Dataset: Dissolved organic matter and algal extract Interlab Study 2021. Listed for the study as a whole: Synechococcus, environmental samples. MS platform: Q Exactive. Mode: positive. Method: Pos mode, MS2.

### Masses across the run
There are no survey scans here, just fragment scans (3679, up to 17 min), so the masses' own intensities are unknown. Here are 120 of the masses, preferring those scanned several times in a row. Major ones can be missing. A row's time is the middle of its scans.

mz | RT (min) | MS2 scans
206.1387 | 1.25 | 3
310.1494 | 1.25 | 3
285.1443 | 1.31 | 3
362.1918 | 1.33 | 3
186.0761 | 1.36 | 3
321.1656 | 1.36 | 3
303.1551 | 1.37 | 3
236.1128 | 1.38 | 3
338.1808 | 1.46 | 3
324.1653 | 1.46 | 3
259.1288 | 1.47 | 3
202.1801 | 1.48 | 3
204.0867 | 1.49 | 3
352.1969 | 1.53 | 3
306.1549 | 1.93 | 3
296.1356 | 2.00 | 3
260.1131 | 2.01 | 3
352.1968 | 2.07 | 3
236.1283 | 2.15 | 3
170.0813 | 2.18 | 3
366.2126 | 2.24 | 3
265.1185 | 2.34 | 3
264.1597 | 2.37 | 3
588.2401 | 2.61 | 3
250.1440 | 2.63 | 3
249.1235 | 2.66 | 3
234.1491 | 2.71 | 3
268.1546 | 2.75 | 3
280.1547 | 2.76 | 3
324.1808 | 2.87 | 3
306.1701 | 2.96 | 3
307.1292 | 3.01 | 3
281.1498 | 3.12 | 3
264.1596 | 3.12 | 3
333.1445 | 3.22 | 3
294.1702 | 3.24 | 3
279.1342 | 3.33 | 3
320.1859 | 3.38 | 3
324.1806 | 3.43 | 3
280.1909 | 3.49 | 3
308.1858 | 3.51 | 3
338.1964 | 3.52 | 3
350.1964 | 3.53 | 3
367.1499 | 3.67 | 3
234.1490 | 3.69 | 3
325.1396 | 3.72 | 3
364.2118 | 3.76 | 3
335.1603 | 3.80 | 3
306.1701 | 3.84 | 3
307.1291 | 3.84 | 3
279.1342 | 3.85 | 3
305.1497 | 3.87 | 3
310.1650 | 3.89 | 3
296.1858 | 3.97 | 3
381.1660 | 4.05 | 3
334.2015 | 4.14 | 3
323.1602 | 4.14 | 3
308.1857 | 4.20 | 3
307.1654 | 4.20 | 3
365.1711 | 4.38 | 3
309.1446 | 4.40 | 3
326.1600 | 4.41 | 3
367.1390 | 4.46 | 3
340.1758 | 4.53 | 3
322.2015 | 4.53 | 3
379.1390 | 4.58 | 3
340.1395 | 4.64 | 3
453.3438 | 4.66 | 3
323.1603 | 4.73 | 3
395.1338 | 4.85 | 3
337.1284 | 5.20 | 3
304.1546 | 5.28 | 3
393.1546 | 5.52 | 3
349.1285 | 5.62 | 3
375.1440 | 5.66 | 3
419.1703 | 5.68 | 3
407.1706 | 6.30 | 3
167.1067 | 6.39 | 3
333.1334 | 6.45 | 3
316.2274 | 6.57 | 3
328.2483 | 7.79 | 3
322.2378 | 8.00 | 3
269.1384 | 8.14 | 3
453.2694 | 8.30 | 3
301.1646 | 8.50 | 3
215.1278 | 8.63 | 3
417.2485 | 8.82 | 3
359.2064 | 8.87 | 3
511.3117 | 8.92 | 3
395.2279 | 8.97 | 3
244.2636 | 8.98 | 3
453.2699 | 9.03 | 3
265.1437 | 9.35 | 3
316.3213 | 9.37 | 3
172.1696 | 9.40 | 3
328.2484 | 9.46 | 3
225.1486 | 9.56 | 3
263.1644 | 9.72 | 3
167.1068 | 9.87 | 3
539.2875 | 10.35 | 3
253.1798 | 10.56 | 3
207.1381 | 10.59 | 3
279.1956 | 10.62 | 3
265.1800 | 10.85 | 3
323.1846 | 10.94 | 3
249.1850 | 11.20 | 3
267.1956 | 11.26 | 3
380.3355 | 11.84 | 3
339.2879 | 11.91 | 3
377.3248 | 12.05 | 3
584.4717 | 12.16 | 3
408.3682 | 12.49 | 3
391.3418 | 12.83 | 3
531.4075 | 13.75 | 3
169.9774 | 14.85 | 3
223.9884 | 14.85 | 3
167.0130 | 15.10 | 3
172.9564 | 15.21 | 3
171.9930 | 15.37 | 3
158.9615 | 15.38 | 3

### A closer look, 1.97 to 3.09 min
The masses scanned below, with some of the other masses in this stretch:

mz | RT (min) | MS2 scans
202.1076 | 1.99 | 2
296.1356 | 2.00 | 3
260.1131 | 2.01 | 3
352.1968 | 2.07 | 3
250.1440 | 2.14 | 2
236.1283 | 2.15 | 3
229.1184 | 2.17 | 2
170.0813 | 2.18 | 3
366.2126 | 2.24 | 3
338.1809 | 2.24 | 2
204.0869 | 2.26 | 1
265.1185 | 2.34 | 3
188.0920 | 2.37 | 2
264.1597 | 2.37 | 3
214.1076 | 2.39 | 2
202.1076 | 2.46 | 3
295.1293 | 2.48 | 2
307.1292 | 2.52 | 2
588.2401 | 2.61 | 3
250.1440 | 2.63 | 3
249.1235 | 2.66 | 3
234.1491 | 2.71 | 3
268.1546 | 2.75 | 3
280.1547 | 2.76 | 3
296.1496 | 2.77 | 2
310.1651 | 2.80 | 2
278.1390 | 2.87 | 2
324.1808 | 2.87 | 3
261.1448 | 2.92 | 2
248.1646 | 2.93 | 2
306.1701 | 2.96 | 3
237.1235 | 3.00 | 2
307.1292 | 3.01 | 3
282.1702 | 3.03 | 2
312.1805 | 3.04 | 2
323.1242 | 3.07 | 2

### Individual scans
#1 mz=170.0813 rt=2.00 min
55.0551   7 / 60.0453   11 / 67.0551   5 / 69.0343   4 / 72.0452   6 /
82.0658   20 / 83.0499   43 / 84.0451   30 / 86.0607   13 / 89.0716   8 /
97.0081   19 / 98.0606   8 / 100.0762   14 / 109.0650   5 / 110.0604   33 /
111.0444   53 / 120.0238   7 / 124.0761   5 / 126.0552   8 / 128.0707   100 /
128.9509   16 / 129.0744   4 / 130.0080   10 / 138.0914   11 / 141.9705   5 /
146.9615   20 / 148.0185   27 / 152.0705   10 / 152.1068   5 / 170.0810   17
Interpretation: Ion formula C8H12NO3+; adduct and structure open. Estimated probability 1.00.
Peak formulas, by exact mass: 55.0551: C4H7+ | 60.0453: C2H6NO+ | 67.0551: C5H7+ | 69.0343: C4H5O+ | 72.0452: C3H6NO+ (loss of C5H6O2) | 82.0658: C5H8N+ (loss of C3H4O3) | 83.0499: C5H7O+ (loss of C3H5NO2) | 84.0451: C4H6NO+ (loss of C4H6O2) | 86.0607: C4H8NO+ (loss of C4H4O2) | 98.0606: C5H8NO+ (loss of C3H4O2) | 100.0762: C5H10NO+ (loss of C3H2O2) | 109.0650: C7H9O+ (loss of CH3NO2) | 110.0604: C6H8NO+ (loss of C2H4O2) | 111.0444: C6H7O2+ (loss of C2H5NO) | 124.0761: C7H10NO+ (loss of CH2O2) | 126.0552: C6H8NO2+ (loss of C2H4O) | 128.0707: C6H10NO2+ (loss of C2H2O) | 152.0705: C8H10NO2+ (loss of H2O) | 170.0810: C8H12NO3+ precursor

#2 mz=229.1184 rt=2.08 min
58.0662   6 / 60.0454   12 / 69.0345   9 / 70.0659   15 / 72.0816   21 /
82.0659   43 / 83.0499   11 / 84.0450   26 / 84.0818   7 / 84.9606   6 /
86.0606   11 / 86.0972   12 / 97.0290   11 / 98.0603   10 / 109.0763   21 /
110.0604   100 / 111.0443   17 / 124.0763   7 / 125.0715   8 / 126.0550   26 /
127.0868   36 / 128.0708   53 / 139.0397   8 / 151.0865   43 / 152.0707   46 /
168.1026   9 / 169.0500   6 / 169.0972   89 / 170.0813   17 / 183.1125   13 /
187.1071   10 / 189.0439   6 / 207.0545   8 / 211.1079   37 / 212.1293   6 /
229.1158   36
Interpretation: Ion formula C10H17N2O4+; adduct and structure open. Estimated probability 1.00.
Candidates for C10H18N2O5 [M+H-H2O]+, with the chance of each: CC(=O)NC1C(O)OC(C)C(O)C1NC(C)=O: 0.05 | 2,4-diacetamido-2,4,6-trideoxy-altrose, CC(=O)NC1C(C)OC(O)C(NC(C)=O)C1O: 0.05 | none of these: 0.90
Peak formulas, by exact mass: 58.0662: C3H8N+ | 60.0454: C2H6NO+ | 69.0345: C4H5O+ | 70.0659: C4H8N+ | 72.0816: C4H10N+ | 82.0659: C5H8N+ | 83.0499: C5H7O+ | 84.0450: C4H6NO+ | 84.0818: C5H10N+ | 86.0606: C4H8NO+ | 86.0972: C5H12N+ | 97.0290: C5H5O2+ | 98.0603: C5H8NO+ | 109.0763: C6H9N2+ | 110.0604: C6H8NO+ | 111.0443: C6H7O2+ | 124.0763: C7H10NO+ | 125.0715: C6H9N2O+ | 126.0550: C6H8NO2+ | 127.0868: C6H11N2O+ | 128.0708: C6H10NO2+ | 139.0397: C7H7O3+ (loss of C3H10N2O) | 151.0865: C8H11N2O+ (loss of C2H6O3) | 152.0707: C8H10NO2+ (loss of C2H7NO2) | 168.1026: C9H14NO2+ (loss of CH3NO2) | 169.0500: C8H9O4+ (loss of C2H8N2) | 169.0972: C8H13N2O2+ (loss of C2H4O2) | 170.0813: C8H12NO3+ (loss of C2H5NO) | 183.1125: C9H15N2O2+ (loss of CH2O2) | 211.1079: C10H15N2O3+ (loss of H2O)

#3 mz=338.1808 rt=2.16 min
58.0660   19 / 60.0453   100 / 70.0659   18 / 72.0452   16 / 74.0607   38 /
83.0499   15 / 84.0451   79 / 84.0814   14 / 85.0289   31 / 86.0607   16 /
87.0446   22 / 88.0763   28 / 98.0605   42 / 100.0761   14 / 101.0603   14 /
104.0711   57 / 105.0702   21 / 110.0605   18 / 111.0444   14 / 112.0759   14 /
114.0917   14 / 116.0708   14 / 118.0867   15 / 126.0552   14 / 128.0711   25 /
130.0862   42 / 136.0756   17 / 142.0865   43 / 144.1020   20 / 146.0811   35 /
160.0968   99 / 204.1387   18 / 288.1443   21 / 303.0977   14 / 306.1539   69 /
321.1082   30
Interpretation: Ion C14H28NO8+, likely [M+H]+ of C14H27NO8; structure open. Estimated probability 0.96. Likely class: Organooxygen compounds.
Peak formulas, by exact mass: 58.0660: C3H8N+ | 60.0453: C2H6NO+ | 70.0659: C4H8N+ | 72.0452: C3H6NO+ | 74.0607: C3H8NO+ | 83.0499: C5H7O+ | 84.0451: C4H6NO+ | 84.0814: C5H10N+ | 85.0289: C4H5O2+ | 86.0607: C4H8NO+ | 87.0446: C4H7O2+ | 88.0763: C4H10NO+ | 98.0605: C5H8NO+ | 100.0761: C5H10NO+ | 101.0603: C5H9O2+ | 104.0711: C4H10NO2+ | 105.0702: C8H9+ | 110.0605: C6H8NO+ | 111.0444: C6H7O2+ | 112.0759: C6H10NO+ | 114.0917: C6H12NO+ | 116.0708: C5H10NO2+ | 118.0867: C5H12NO2+ | 126.0552: C6H8NO2+ | 128.0711: C6H10NO2+ | 130.0862: C6H12NO2+ | 136.0756: C8H10NO+ | 142.0865: C7H12NO2+ | 144.1020: C7H14NO2+ | 146.0811: C6H12NO3+ | 160.0968: C7H14NO3+ | 204.1387: C13H18NO+ | 288.1443: C13H22NO6+

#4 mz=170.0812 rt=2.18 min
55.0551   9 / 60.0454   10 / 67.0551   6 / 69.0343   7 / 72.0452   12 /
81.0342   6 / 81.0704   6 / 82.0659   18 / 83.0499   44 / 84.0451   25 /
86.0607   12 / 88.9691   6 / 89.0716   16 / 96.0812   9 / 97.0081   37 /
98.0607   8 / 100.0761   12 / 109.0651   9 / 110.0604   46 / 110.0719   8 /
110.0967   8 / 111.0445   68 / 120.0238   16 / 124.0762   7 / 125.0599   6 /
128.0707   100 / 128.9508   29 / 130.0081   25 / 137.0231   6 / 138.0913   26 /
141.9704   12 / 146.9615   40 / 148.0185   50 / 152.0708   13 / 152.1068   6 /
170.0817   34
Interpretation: Ion formula C8H12NO3+; adduct and structure open. Estimated probability 0.99.
Peak formulas, by exact mass: 55.0551: C4H7+ | 60.0454: C2H6NO+ | 67.0551: C5H7+ | 69.0343: C4H5O+ | 72.0452: C3H6NO+ (loss of C5H6O2) | 81.0342: C5H5O+ (loss of C3H7NO2) | 81.0704: C6H9+ (loss of C2H3NO3) | 82.0659: C5H8N+ (loss of C3H4O3) | 83.0499: C5H7O+ (loss of C3H5NO2) | 84.0451: C4H6NO+ (loss of C4H6O2) | 86.0607: C4H8NO+ (loss of C4H4O2) | 96.0812: C6H10N+ (loss of C2H2O3) | 98.0607: C5H8NO+ (loss of C3H4O2) | 100.0761: C5H10NO+ (loss of C3H2O2) | 109.0651: C7H9O+ (loss of CH3NO2) | 110.0604: C6H8NO+ (loss of C2H4O2) | 111.0445: C6H7O2+ (loss of C2H5NO) | 124.0762: C7H10NO+ (loss of CH2O2) | 125.0599: C7H9O2+ (loss of CH3NO) | 128.0707: C6H10NO2+ (loss of C2H2O) | 152.0708: C8H10NO2+ (loss of H2O) | 170.0817: C8H12NO3+ precursor

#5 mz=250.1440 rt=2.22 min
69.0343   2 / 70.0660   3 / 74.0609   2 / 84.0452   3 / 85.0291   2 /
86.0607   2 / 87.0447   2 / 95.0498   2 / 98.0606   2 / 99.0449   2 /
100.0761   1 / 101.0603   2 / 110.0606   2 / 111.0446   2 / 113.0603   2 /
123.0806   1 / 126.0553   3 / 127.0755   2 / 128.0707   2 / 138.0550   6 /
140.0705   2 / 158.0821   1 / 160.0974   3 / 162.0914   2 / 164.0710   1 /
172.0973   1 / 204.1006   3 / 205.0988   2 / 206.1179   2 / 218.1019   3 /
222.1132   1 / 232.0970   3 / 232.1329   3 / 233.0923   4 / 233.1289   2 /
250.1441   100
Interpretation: Ion formula C14H20NO3+; adduct and structure open. Estimated probability 0.97.
Peak formulas, by exact mass: 69.0343: C4H5O+ | 70.0660: C4H8N+ | 74.0609: C3H8NO+ | 84.0452: C4H6NO+ | 85.0291: C4H5O2+ | 86.0607: C4H8NO+ | 87.0447: C4H7O2+ | 95.0498: C6H7O+ | 98.0606: C5H8NO+ | 99.0449: C5H7O2+ | 100.0761: C5H10NO+ | 101.0603: C5H9O2+ | 110.0606: C6H8NO+ | 111.0446: C6H7O2+ | 113.0603: C6H9O2+ | 126.0553: C6H8NO2+ | 127.0755: C7H11O2+ | 128.0707: C6H10NO2+ | 138.0550: C7H8NO2+ | 140.0705: C7H10NO2+ | 158.0821: C7H12NO3+ (loss of C7H8) | 160.0974: C7H14NO3+ (loss of C7H6) | 162.0914: C10H12NO+ (loss of C4H8O2) | 164.0710: C9H10NO2+ (loss of C5H10O) | 172.0973: C8H14NO3+ (loss of C6H6) | 206.1179: C12H16NO2+ (loss of C2H4O) | 222.1132: C12H16NO3+ (loss of C2H4) | 250.1441: C14H20NO3+ precursor

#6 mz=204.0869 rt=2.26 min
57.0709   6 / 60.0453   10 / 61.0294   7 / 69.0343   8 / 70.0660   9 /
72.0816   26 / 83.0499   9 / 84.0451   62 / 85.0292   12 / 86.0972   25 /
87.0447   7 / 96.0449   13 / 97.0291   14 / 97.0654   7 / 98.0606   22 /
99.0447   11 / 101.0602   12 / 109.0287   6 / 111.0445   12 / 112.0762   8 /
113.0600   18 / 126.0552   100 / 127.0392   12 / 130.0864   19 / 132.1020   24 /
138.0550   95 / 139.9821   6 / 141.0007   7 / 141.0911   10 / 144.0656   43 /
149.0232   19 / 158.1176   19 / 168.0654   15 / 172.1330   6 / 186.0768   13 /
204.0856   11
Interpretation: Ion formula C8H14NO5+; adduct and structure open. Estimated probability 1.00.
Peak formulas, by exact mass: 57.0709: C4H9+ | 60.0453: C2H6NO+ | 61.0294: C2H5O2+ | 69.0343: C4H5O+ | 70.0660: C4H8N+ | 72.0816: C4H10N+ | 83.0499: C5H7O+ | 84.0451: C4H6NO+ | 85.0292: C4H5O2+ | 86.0972: C5H12N+ | 87.0447: C4H7O2+ | 96.0449: C5H6NO+ | 97.0291: C5H5O2+ | 97.0654: C6H9O+ | 98.0606: C5H8NO+ | 99.0447: C5H7O2+ | 101.0602: C5H9O2+ | 109.0287: C6H5O2+ | 111.0445: C6H7O2+ (loss of C2H7NO3) | 112.0762: C6H10NO+ (loss of C2H4O4) | 113.0600: C6H9O2+ (loss of C2H5NO3) | 126.0552: C6H8NO2+ (loss of C2H6O3) | 127.0392: C6H7O3+ (loss of C2H7NO2) | 130.0864: C6H12NO2+ (loss of C2H2O3) | 132.1020: C6H14NO2+ (loss of C2O3) | 138.0550: C7H8NO2+ | 144.0656: C6H10NO3+ (loss of C2H4O2) | 168.0654: C8H10NO3+ (loss of 2 H2O) | 186.0768: C8H12NO4+ (loss of H2O) | 204.0856: C8H14NO5+ precursor

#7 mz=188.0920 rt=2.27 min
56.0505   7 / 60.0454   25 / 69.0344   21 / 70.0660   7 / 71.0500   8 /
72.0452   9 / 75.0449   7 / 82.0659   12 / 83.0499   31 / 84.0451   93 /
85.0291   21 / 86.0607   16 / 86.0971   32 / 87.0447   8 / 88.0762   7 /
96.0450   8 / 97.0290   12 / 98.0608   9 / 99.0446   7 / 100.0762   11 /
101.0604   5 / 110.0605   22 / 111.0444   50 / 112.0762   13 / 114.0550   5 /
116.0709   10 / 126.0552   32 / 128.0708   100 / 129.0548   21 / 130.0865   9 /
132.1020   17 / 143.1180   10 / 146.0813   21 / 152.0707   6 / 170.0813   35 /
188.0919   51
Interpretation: Ion formula C8H14NO4+; adduct and structure open. Estimated probability 1.00. Likely class: Organooxygen compounds.
Peak formulas, by exact mass: 56.0505: C3H6N+ | 60.0454: C2H6NO+ | 69.0344: C4H5O+ | 70.0660: C4H8N+ | 71.0500: C4H7O+ | 72.0452: C3H6NO+ | 75.0449: C3H7O2+ | 82.0659: C5H8N+ | 83.0499: C5H7O+ | 84.0451: C4H6NO+ | 85.0291: C4H5O2+ | 86.0607: C4H8NO+ | 86.0971: C5H12N+ | 87.0447: C4H7O2+ | 88.0762: C4H10NO+ | 96.0450: C5H6NO+ (loss of C3H8O3) | 97.0290: C5H5O2+ (loss of C3H9NO2) | 98.0608: C5H8NO+ (loss of C3H6O3) | 99.0446: C5H7O2+ (loss of C3H7NO2) | 100.0762: C5H10NO+ (loss of C3H4O3) | 101.0604: C5H9O2+ (loss of C3H5NO2) | 110.0605: C6H8NO+ (loss of C2H6O3) | 111.0444: C6H7O2+ (loss of C2H7NO2) | 112.0762: C6H10NO+ (loss of C2H4O3) | 114.0550: C5H8NO2+ (loss of C3H6O2) | 116.0709: C5H10NO2+ (loss of C3H4O2) | 126.0552: C6H8NO2+ (loss of C2H6O2) | 128.0708: C6H10NO2+ (loss of C2H4O2) | 129.0548: C6H9O3+ (loss of C2H5NO) | 130.0865: C6H12NO2+ (loss of C2H2O2) | 132.1020: C6H14NO2+ (loss of C2O2) | 146.0813: C6H12NO3+ (loss of C2H2O) | 152.0707: C8H10NO2+ (loss of 2 H2O) | 170.0813: C8H12NO3+ (loss of H2O) | 188.0919: C8H14NO4+ precursor

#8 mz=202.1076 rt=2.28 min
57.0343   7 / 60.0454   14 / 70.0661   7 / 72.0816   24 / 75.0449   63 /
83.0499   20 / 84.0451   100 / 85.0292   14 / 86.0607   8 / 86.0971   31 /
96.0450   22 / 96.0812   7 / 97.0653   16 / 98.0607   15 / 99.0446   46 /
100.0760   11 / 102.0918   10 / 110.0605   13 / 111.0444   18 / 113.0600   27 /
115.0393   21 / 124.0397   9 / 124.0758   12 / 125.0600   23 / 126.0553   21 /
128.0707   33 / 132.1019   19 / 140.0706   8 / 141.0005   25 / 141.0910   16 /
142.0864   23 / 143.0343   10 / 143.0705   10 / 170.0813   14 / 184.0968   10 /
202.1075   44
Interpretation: Ion formula C9H16NO4+; adduct and structure open. Estimated probability 0.99.
Peak formulas, by exact mass: 57.0343: C3H5O+ | 60.0454: C2H6NO+ | 70.0661: C4H8N+ | 72.0816: C4H10N+ | 75.0449: C3H7O2+ | 83.0499: C5H7O+ | 84.0451: C4H6NO+ | 85.0292: C4H5O2+ | 86.0607: C4H8NO+ | 86.0971: C5H12N+ | 96.0450: C5H6NO+ | 96.0812: C6H10N+ | 97.0653: C6H9O+ | 98.0607: C5H8NO+ | 99.0446: C5H7O2+ | 100.0760: C5H10NO+ | 102.0918: C5H12NO+ | 110.0605: C6H8NO+ (loss of C3H8O3) | 111.0444: C6H7O2+ (loss of C3H9NO2) | 113.0600: C6H9O2+ (loss of C3H7NO2) | 115.0393: C5H7O3+ (loss of C4H9NO) | 124.0397: C6H6NO2+ | 124.0758: C7H10NO+ (loss of C2H6O3) | 125.0600: C7H9O2+ (loss of C2H7NO2) | 126.0553: C6H8NO2+ (loss of C3H8O2) | 128.0707: C6H10NO2+ (loss of C3H6O2) | 132.1019: C6H14NO2+ (loss of C3H2O2) | 140.0706: C7H10NO2+ (loss of C2H6O2) | 141.0910: C8H13O2+ (loss of CH3NO2) | 142.0864: C7H12NO2+ (loss of C2H4O2) | 143.0343: C6H7O4+ (loss of C3H9N) | 143.0705: C7H11O3+ (loss of C2H5NO) | 170.0813: C8H12NO3+ (loss of CH4O) | 184.0968: C9H14NO3+ (loss of H2O) | 202.1075: C9H16NO4+ precursor

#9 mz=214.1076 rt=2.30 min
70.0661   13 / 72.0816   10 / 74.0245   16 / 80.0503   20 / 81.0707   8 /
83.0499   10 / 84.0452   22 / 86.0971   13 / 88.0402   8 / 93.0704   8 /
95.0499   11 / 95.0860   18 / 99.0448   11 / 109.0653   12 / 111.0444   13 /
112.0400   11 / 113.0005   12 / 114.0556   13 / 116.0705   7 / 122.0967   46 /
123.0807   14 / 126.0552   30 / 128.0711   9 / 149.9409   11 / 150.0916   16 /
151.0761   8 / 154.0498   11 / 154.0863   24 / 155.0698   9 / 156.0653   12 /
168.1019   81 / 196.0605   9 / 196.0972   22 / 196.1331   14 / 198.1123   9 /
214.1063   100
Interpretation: C10H15NO4, [M+H]+: kainic acid or an isomer (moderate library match). C=C(C)C1CNC(C(=O)O)C1CC(=O)O.
Peak formulas, by exact mass: 80.0503: C5H6N+ | 81.0707: C6H9+ | 83.0499: C5H7O+ | 84.0452: C4H6NO+ | 86.0971: C5H12N+ | 88.0402: C3H6NO2+ | 93.0704: C7H9+ | 95.0499: C6H7O+ | 95.0860: C7H11+ | 109.0653: C7H9O+ | 111.0444: C6H7O2+ | 112.0400: C5H6NO2+ | 114.0556: C5H8NO2+ | 116.0705: C5H10NO2+ (loss of C5H6O2) | 122.0967: C8H12N+ (loss of C2H4O4) | 126.0552: C6H8NO2+ (loss of C4H8O2) | 128.0711: C6H10NO2+ (loss of C4H6O2) | 150.0916: C9H12NO+ (loss of CH2O2 + H2O) | 151.0761: C9H11O2+ (loss of CH5NO2) | 154.0498: C7H8NO3+ (loss of C3H8O) | 154.0863: C8H12NO2+ (loss of C2H4O2) | 168.1019: C9H14NO2+ (loss of CH2O2) | 196.0972: C10H14NO3+ (loss of H2O) | 214.1063: C10H16NO4+ precursor

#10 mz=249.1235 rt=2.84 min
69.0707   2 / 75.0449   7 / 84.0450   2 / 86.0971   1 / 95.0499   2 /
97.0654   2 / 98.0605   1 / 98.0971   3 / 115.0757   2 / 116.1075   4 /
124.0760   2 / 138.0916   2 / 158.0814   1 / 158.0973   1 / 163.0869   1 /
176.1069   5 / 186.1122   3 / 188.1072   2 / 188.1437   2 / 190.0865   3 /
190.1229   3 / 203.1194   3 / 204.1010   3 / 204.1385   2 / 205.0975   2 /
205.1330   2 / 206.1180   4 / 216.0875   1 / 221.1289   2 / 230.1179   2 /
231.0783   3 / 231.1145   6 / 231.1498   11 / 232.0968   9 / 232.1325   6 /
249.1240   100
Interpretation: Tentative composition C13H17N2O3+. Estimated probability 0.81.
Peak formulas, by exact mass: 69.0707: C5H9+ | 75.0449: C3H7O2+ | 84.0450: C4H6NO+ | 86.0971: C5H12N+ | 95.0499: C6H7O+ | 97.0654: C6H9O+ | 98.0605: C5H8NO+ | 98.0971: C6H12N+ | 115.0757: C6H11O2+ | 124.0760: C7H10NO+ | 138.0916: C8H12NO+ | 158.0814: C7H12NO3+ (loss of C6H5N) | 158.0973: C11H12N+ (loss of C2H5NO3) | 163.0869: C9H11N2O+ (loss of C4H6O2) | 176.1069: C11H14NO+ (loss of C2H3NO2) | 188.1072: C12H14NO+ (loss of CH3NO2) | 190.0865: C11H12NO2+ (loss of C2H5NO) | 190.1229: C12H16NO+ (loss of CHNO2) | 203.1194: C12H15N2O+ (loss of CH2O2) | 205.0975: C11H13N2O2+ (loss of C2H4O) | 206.1180: C12H16NO2+ (loss of HNCO) | 221.1289: C12H17N2O2+ (loss of CO) | 231.1145: C13H15N2O2+ (loss of H2O) | 232.0968: C13H14NO3+ (loss of NH3) | 249.1240: C13H17N2O3+ precursor

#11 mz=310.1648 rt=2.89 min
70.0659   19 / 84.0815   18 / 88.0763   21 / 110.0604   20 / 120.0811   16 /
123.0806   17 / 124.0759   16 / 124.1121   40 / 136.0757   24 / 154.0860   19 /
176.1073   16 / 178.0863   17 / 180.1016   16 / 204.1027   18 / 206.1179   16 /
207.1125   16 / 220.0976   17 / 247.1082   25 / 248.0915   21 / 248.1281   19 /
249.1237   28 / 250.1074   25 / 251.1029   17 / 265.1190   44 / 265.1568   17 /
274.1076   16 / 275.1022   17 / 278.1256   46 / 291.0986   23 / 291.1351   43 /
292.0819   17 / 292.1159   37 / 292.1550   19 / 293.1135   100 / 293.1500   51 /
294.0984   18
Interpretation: Mass differences fit H2O to 292.1550. By mass alone: 124.1121 C8H14N+, 124.0759 C7H10NO+, 120.0811 C8H10N+, 110.0604 C6H8NO+, 88.0763 C4H10NO+, 84.0815 C5H10N+, 70.0659 C4H8N+. Formula: undetermined. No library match.

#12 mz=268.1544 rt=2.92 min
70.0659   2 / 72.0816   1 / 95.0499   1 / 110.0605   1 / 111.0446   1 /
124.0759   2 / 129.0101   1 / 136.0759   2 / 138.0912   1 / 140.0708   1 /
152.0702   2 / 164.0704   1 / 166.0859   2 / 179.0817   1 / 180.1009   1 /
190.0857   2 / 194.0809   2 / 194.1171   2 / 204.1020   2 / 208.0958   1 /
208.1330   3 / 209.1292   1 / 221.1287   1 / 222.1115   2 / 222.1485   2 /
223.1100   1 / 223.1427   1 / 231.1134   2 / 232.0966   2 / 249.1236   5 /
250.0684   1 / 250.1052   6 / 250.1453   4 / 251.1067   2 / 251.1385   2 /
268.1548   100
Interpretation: Tentative composition C14H22NO4+.

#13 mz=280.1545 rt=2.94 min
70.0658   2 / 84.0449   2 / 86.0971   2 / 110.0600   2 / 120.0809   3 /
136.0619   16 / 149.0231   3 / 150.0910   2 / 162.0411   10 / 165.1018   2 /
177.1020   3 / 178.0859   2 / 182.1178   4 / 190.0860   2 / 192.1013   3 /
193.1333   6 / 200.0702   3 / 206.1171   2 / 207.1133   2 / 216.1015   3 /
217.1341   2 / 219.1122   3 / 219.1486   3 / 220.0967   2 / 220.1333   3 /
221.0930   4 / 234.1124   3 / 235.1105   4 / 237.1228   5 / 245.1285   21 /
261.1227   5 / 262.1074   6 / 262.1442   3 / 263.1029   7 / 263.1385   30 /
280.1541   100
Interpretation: Tentative composition C15H22NO4+. A better scan would help confirm this.

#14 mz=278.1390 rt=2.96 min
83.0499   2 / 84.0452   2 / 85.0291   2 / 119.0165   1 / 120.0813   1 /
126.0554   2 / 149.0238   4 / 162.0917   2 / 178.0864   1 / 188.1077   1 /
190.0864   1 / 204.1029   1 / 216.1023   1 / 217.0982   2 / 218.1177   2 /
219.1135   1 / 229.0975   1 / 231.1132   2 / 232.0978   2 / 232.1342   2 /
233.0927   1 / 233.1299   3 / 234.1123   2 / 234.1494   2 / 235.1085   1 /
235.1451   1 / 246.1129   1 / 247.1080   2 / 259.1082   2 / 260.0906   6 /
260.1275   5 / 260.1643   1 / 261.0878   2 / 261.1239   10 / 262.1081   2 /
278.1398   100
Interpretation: Ion C15H20NO4+, likely [M+H]+ of C15H19NO4; structure open.

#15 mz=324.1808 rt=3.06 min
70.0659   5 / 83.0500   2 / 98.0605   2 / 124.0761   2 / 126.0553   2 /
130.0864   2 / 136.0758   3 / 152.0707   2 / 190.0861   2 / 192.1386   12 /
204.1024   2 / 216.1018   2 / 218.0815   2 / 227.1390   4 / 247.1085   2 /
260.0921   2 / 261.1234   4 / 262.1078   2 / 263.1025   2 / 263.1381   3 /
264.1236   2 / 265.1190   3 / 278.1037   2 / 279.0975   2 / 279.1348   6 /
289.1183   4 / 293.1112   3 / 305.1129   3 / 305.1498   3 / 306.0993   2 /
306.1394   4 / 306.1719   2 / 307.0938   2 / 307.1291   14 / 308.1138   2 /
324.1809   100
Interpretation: Tentative composition C17H26NO5+. This ion alone may not settle the call.

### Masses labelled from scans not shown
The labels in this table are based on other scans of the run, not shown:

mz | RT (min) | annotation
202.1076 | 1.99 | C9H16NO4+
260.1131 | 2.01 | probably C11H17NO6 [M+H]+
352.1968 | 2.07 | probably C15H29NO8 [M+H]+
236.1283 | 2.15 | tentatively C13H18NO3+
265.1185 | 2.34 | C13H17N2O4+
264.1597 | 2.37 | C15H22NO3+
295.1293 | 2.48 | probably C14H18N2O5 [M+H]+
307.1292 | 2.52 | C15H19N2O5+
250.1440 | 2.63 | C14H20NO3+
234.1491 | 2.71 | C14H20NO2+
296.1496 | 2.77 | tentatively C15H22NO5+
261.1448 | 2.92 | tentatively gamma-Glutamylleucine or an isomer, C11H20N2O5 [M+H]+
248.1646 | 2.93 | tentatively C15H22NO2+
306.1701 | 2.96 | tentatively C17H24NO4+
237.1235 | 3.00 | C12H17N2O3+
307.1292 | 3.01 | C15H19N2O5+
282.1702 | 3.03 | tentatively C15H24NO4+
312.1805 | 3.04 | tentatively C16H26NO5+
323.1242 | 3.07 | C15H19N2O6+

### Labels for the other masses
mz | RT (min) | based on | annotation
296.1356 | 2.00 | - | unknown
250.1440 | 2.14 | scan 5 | C14H20NO3+
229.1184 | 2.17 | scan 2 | C10H17N2O4+
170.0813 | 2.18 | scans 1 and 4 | C8H12NO3+
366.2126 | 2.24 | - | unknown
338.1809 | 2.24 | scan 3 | probably C14H27NO8 [M+H]+
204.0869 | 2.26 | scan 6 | C8H14NO5+
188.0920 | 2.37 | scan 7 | C8H14NO4+
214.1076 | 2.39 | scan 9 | tentatively kainic acid or an isomer, C10H15NO4 [M+H]+
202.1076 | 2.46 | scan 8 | C9H16NO4+
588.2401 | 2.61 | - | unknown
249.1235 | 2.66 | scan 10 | tentatively C13H17N2O3+
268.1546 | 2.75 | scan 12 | tentatively C14H22NO4+
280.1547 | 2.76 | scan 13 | tentatively C15H22NO4+
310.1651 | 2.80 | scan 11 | unknown
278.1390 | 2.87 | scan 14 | probably C15H19NO4 [M+H]+
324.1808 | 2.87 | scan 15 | tentatively C17H26NO5+